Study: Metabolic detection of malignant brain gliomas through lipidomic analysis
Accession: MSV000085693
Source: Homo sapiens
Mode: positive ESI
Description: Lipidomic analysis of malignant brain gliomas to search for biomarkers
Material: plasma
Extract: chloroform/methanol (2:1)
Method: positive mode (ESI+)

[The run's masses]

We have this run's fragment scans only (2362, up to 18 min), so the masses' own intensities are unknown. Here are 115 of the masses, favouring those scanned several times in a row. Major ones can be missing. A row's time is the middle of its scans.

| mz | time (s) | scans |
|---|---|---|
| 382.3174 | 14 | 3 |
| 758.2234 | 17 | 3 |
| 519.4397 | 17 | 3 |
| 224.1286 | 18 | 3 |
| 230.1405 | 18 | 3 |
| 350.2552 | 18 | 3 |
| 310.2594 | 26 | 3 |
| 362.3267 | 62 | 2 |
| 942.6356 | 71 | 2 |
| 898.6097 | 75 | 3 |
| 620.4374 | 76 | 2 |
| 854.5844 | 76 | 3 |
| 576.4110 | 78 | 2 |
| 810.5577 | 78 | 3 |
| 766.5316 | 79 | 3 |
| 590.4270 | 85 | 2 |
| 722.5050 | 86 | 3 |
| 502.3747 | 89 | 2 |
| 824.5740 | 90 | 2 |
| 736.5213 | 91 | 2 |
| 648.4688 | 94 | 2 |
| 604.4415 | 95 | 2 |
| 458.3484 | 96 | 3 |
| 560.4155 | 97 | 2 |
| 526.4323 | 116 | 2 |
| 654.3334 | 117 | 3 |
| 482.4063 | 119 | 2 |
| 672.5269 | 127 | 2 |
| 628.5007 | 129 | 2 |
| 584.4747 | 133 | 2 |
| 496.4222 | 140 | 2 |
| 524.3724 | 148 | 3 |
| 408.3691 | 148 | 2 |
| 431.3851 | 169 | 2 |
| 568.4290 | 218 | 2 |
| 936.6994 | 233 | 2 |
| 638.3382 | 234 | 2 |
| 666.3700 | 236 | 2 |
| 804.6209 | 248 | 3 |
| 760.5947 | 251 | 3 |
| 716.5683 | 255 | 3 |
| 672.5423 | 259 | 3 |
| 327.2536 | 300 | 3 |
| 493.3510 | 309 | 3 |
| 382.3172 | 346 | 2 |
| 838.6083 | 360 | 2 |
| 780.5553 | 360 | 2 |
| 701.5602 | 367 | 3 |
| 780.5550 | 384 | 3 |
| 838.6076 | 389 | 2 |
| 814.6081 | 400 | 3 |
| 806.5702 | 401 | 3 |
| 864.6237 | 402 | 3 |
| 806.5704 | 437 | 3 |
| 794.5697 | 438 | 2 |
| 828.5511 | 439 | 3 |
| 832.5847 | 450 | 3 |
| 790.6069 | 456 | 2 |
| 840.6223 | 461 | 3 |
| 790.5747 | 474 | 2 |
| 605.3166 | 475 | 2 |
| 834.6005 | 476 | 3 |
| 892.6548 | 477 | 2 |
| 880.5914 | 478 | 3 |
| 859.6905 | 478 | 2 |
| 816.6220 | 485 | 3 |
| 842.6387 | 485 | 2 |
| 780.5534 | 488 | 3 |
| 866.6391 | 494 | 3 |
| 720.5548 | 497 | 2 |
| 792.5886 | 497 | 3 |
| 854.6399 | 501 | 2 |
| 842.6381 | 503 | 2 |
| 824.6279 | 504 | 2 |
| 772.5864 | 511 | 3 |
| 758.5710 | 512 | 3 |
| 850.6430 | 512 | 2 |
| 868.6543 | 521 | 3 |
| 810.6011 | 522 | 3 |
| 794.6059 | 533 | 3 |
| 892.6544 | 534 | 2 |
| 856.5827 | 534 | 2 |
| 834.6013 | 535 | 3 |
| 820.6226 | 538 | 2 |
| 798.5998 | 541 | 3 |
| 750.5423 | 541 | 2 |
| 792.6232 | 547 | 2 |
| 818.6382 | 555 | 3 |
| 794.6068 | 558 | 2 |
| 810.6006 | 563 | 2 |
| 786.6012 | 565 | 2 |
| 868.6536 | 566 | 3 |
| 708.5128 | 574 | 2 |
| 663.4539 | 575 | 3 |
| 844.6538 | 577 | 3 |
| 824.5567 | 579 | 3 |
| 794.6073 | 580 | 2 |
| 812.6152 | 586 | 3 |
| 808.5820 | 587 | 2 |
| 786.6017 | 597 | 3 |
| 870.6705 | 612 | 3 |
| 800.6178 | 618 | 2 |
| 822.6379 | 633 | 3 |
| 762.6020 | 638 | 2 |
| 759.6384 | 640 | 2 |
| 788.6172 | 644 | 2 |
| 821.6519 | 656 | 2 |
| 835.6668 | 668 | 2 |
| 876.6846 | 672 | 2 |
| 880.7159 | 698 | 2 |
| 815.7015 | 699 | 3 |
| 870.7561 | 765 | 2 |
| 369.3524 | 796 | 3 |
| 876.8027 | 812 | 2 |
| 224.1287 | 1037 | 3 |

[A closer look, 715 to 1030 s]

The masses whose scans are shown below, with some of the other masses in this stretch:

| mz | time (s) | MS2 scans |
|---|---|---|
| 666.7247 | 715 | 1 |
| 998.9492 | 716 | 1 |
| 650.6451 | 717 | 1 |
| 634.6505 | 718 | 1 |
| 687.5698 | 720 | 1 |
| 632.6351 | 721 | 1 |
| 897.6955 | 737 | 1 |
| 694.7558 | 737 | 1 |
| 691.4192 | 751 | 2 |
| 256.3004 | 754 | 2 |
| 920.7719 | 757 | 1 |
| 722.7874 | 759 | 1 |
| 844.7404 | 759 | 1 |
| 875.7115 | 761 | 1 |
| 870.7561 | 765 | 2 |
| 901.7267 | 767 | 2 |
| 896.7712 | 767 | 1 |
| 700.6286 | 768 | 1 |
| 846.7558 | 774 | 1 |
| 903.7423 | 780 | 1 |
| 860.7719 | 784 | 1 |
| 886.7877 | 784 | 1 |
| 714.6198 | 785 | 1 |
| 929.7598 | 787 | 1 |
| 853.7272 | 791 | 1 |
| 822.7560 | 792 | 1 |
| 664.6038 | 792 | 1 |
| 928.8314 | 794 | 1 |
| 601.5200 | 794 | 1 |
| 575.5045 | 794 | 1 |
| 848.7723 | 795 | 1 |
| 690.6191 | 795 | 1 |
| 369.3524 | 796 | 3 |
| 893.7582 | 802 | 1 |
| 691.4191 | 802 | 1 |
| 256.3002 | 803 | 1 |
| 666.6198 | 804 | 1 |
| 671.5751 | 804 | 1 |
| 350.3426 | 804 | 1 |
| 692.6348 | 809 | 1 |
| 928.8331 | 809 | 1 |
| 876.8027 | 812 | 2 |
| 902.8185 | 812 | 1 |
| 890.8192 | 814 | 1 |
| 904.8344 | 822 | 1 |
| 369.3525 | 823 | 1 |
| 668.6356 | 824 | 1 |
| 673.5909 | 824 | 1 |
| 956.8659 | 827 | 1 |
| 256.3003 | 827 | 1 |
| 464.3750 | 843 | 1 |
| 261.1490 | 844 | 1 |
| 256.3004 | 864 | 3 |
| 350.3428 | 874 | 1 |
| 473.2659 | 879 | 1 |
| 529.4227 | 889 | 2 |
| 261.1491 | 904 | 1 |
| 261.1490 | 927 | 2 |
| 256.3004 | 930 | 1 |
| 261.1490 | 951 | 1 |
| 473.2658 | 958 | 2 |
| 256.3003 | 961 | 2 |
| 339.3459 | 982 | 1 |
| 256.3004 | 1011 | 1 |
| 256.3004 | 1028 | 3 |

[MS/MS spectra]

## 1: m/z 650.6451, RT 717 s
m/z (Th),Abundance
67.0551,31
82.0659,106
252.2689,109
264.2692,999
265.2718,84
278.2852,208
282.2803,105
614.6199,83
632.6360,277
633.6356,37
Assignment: ceramide; Cer 18:1;O2/24:0; C42H83NO3; [M+H]+.
Peak assignments:
- 632.6360 C42H82NO2+ loss of H2O
- 282.2803 C18H36NO+
- 278.2852 C19H36N+
- 264.2692 C18H34N+
- 252.2689 C17H34N+
- 82.0659 C5H8N+

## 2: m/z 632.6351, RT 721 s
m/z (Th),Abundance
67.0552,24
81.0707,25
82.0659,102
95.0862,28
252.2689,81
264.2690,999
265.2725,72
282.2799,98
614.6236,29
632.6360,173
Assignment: Elutes with scan 1, and the two masses fit one molecule, C42H83NO3, as [M+H]+ there and [M+H-H2O]+ here. So this ion is probably C42H82NO2+.
Peak assignments:
- 632.6360 precursor
- 282.2799 C18H36NO+
- 264.2690 C18H34N+
- 252.2689 C17H34N+
- 82.0659 C5H8N+

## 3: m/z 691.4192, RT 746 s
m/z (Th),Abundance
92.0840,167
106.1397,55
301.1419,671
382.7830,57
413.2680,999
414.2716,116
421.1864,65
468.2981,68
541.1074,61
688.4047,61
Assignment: Best ion formula, uncertain: C40H60NaO8+. A better scan would help confirm this. (p = 0.70).
Peak assignments:
- 413.2680 C24H38NaO4+
- 301.1419 C16H22NaO4+

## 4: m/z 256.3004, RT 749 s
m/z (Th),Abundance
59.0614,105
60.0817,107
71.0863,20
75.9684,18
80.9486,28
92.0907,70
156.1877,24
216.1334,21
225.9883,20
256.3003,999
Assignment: [M]+ of C17H38N; probably Trimethyltetradecylammonium, CCCCCCCCCCCCCC[N+](C)(C)C or a near isomer.

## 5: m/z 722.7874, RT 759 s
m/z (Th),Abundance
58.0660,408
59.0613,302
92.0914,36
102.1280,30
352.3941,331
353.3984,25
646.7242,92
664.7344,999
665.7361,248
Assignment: Fragments with one fitting formula: 59.0613 C2H7N2+, 58.0660 C3H8N+. Formula: undetermined. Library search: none.

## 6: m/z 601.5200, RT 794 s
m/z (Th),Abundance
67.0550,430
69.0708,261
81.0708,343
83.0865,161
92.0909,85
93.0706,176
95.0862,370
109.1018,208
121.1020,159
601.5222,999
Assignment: Likely formula C39H70O5 ([M+H-H2O]+, ion C39H69O4+). (p = 0.89). Likely class: Glycerolipids.
Peak assignments:
- 601.5222 precursor
- 121.1020 C9H13+
- 109.1018 C8H13+
- 95.0862 C7H11+
- 93.0706 C7H9+
- 83.0865 C6H11+
- 81.0708 C6H9+
- 69.0708 C5H9+
- 67.0550 C5H7+

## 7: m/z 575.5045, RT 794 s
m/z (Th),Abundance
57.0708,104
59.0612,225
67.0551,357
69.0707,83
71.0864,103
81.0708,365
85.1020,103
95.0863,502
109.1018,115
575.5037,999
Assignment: Best ion formula, uncertain: C37H67O4+. The call may need more than this one scan. (p = 0.54).
Peak assignments:
- 575.5037 precursor
- 109.1018 C8H13+
- 95.0863 C7H11+
- 85.1020 C6H13+
- 81.0708 C6H9+
- 71.0864 C5H11+
- 69.0707 C5H9+
- 67.0551 C5H7+
- 57.0708 C4H9+

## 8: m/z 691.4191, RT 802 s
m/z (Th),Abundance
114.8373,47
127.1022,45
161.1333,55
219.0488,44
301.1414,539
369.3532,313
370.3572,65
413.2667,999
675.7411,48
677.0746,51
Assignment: Best ion formula, uncertain: C40H60NaO8+. (p = 0.68).
Peak assignments:
- 413.2667 C24H38NaO4+
- 369.3532 C27H45+
- 301.1414 C16H22NaO4+
- 219.0488 C6H12NaO7+
- 161.1333 C12H17+

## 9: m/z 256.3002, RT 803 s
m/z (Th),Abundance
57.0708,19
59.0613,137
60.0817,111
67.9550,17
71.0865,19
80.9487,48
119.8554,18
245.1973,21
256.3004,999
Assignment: Ion formula C17H38N+; adduct and structure open.

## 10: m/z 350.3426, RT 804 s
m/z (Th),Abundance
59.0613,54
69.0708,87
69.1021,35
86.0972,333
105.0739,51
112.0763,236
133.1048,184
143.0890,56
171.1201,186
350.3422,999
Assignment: Likely formula C23H43NO ([M+H]+, ion C23H44NO+). (p = 0.96). Likely class: Piperidines.
Peak assignments:
- 350.3422 precursor
- 112.0763 C6H10NO+
- 86.0972 C5H12N+
- 69.0708 C5H9+

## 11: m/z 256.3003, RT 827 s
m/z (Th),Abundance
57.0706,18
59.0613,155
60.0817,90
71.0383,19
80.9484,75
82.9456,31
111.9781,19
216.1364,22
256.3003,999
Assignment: Ion formula C17H38N+; adduct and structure open.

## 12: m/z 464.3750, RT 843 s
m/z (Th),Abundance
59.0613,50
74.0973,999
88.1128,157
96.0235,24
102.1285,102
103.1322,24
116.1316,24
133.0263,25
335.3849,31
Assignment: Best ion formula, uncertain: C28H50NO4+. (p = 0.85).
Peak assignments:
- 102.1285 C6H16N+
- 88.1128 C5H14N+
- 74.0973 C4H12N+

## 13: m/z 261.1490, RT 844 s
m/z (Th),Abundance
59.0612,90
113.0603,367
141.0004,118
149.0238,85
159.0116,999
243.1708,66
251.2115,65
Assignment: Fragments with one fitting formula: 113.0603 C6H9O2+, 59.0612 C2H7N2+. Formula: undetermined. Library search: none.

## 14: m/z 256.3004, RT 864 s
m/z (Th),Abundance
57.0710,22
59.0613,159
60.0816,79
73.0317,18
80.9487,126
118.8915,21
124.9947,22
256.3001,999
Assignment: Ion formula C17H38N+; adduct and structure open.

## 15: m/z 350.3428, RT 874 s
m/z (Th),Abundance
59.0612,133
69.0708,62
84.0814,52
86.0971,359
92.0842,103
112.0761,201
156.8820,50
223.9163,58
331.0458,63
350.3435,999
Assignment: Likely formula C23H43NO ([M+H]+, ion C23H44NO+). (p = 0.90). Likely class: Piperidines.
Peak assignments:
- 350.3435 precursor
- 112.0761 C6H10NO+
- 86.0971 C5H12N+
- 84.0814 C5H10N+
- 69.0708 C5H9+

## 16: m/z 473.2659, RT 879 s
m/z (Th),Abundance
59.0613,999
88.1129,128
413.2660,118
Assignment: Formula candidates: C26H37N2O6+ 0.59. If right, neutral C26H36N2O6, [M+H]+. Assuming C26H37N2O6+: fragments: 88.1129 C5H14N+, 59.0613 C2H7N2+. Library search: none.

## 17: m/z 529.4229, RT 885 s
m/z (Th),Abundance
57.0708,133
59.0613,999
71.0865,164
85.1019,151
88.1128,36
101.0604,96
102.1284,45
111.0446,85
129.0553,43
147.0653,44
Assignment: Best ion formula, uncertain: C29H57N2O6+. This ion alone may not settle the call. (p = 0.85).
Peak assignments:
- 147.0653 C6H11O4+
- 129.0553 C6H9O3+
- 111.0446 C6H7O2+
- 102.1284 C6H16N+
- 101.0604 C5H9O2+
- 85.1019 C6H13+
- 71.0865 C5H11+
- 59.0613 C2H7N2+
- 57.0708 C4H9+

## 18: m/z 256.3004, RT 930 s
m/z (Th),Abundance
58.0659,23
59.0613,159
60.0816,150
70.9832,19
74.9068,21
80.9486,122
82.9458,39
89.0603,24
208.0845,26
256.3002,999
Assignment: Ion formula C17H38N+; adduct and structure open.

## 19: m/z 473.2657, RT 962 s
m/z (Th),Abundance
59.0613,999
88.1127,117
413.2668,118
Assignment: Formula candidates: C26H37N2O6+ 0.54. Assuming C26H37N2O6+: assigned product ions: 88.1127 C5H14N+, 59.0613 C2H7N2+. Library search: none.

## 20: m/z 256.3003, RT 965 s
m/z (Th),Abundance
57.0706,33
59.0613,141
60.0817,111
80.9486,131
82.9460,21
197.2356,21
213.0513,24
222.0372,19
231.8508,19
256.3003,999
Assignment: Ion formula C17H38N+; adduct and structure open.

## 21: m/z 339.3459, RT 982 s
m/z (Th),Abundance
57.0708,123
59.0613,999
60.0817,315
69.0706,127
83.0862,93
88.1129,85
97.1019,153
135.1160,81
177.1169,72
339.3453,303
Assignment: Fragments with one fitting formula: 97.1019 C7H13+, 88.1129 C5H14N+, 83.0862 C6H11+, 69.0706 C5H9+, 60.0817 C3H10N+, 59.0613 C2H7N2+, 57.0708 C4H9+. Formula: undetermined. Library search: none.

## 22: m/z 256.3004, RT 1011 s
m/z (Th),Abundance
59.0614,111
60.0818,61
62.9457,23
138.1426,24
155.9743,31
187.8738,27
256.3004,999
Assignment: Ion formula C17H38N+; adduct and structure open.

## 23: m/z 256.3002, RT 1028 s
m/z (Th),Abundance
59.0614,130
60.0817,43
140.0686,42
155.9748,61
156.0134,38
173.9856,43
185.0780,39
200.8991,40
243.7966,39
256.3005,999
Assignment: Best ion formula, uncertain: C17H38N+.

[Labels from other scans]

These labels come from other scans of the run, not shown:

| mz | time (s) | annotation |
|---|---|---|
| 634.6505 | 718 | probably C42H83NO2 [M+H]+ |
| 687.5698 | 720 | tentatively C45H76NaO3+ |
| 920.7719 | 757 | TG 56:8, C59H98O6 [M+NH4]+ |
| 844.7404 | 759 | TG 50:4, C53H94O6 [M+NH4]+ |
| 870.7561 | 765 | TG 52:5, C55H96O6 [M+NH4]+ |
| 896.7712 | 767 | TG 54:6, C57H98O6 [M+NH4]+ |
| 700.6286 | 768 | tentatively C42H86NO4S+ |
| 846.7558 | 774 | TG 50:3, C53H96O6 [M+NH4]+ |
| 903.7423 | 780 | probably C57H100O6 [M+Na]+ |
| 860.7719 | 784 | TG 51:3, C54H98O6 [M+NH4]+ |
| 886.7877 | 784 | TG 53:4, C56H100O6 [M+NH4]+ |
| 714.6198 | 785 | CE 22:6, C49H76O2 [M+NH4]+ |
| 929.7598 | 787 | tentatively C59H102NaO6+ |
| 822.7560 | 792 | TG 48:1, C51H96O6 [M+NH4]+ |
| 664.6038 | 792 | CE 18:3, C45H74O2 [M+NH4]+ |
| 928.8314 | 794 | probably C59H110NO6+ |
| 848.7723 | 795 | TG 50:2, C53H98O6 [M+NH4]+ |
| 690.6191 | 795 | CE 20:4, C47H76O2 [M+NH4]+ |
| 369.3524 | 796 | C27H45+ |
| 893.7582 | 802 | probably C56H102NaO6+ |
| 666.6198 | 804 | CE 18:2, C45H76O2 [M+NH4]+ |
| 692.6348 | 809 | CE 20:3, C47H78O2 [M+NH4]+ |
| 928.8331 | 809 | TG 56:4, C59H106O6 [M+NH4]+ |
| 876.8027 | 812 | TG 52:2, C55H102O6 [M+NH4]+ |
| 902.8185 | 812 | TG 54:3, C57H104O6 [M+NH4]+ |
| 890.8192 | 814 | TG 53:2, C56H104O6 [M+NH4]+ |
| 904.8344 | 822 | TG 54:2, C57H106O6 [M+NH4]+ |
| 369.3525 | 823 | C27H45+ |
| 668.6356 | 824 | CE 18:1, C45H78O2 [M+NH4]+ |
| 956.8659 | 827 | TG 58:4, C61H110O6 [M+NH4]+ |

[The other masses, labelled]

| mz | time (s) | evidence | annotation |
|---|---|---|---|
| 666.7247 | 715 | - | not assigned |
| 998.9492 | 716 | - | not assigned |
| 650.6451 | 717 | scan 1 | Cer 18:1;O2/24:0, C42H83NO3 [M+H]+ |
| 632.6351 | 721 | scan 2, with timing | probably [M+H-H2O]+ of the molecule that gives 650.6451 (Cer 18:1;O2/24:0) |
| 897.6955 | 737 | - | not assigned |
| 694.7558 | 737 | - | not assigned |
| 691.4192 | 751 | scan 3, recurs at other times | tentatively C40H60NaO8+ (perhaps background, or a peak's tail) |
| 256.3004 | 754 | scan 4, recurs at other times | likely Trimethyltetradecylammonium or an isomer, C17H38N [M]+, usually a lab contaminant (perhaps background, or a peak's tail) |
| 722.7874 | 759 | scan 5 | not assigned |
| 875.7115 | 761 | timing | probably [M+Na]+ of the molecule that gives 870.7561 (TG 52:5) |
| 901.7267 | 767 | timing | probably [M+Na]+ of the molecule that gives 896.7712 (TG 54:6) |
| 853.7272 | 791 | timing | probably [M+Na]+ of the molecule that gives 848.7723 (TG 50:2) |
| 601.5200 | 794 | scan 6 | probably C39H70O5 [M+H-H2O]+ |
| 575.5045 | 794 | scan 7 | tentatively C37H67O4+ |
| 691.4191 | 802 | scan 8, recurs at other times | tentatively C40H60NaO8+ (perhaps background, or a peak's tail) |
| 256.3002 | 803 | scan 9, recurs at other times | probably C17H38N+ (perhaps background, or a peak's tail) |
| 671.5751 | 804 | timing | probably [M+Na]+ of the molecule that gives 666.6198 (CE 18:2) |
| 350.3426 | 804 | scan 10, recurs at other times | probably C23H43NO [M+H]+ (perhaps background, or a peak's tail) |
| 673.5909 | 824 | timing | probably [M+Na]+ of the molecule that gives 668.6356 (CE 18:1) |
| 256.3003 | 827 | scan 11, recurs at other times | probably C17H38N+ (perhaps background, or a peak's tail) |
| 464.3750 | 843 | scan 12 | tentatively C28H50NO4+ |
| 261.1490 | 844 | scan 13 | not assigned |
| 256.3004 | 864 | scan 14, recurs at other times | probably C17H38N+ (perhaps background, or a peak's tail) |
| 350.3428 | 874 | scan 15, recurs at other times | probably C23H43NO [M+H]+ (perhaps background, or a peak's tail) |
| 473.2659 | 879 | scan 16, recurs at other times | not assigned (perhaps background, or a peak's tail) |
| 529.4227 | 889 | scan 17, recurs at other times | tentatively C29H57N2O6+ (perhaps background, or a peak's tail) |
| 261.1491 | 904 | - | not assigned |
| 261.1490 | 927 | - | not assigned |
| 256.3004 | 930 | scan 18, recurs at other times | probably C17H38N+ (perhaps background, or a peak's tail) |
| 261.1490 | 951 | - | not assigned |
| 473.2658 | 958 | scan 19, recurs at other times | not assigned (perhaps background, or a peak's tail) |
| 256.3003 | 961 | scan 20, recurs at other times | probably C17H38N+ (perhaps background, or a peak's tail) |
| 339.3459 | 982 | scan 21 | not assigned |
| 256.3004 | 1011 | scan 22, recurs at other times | probably C17H38N+ (perhaps background, or a peak's tail) |
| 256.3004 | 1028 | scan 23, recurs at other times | tentatively C17H38N+ (perhaps background, or a peak's tail) |

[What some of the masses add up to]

- At 717 s, 2 masses probably come from one molecule, Cer 18:1;O2/24:0 (C42H83NO3): 650.6451 [M+H]+ and 632.6351 [M+H-H2O]+.
- At 765 s, 2 masses probably come from one molecule, TG 52:5 (C55H96O6): 870.7561 [M+NH4]+ and 875.7115 [M+Na]+.
- At 767 s, 2 masses probably come from one molecule, TG 54:6 (C57H98O6): 896.7712 [M+NH4]+ and 901.7267 [M+Na]+.
- At 795 s, 2 masses probably come from one molecule, TG 50:2 (C53H98O6): 848.7723 [M+NH4]+ and 853.7272 [M+Na]+.
- At 804 s, 2 masses probably come from one molecule, CE 18:2 (C45H76O2): 666.6198 [M+NH4]+ and 671.5751 [M+Na]+.
- At 824 s, 2 masses probably come from one molecule, CE 18:1 (C45H78O2): 668.6356 [M+NH4]+ and 673.5909 [M+Na]+.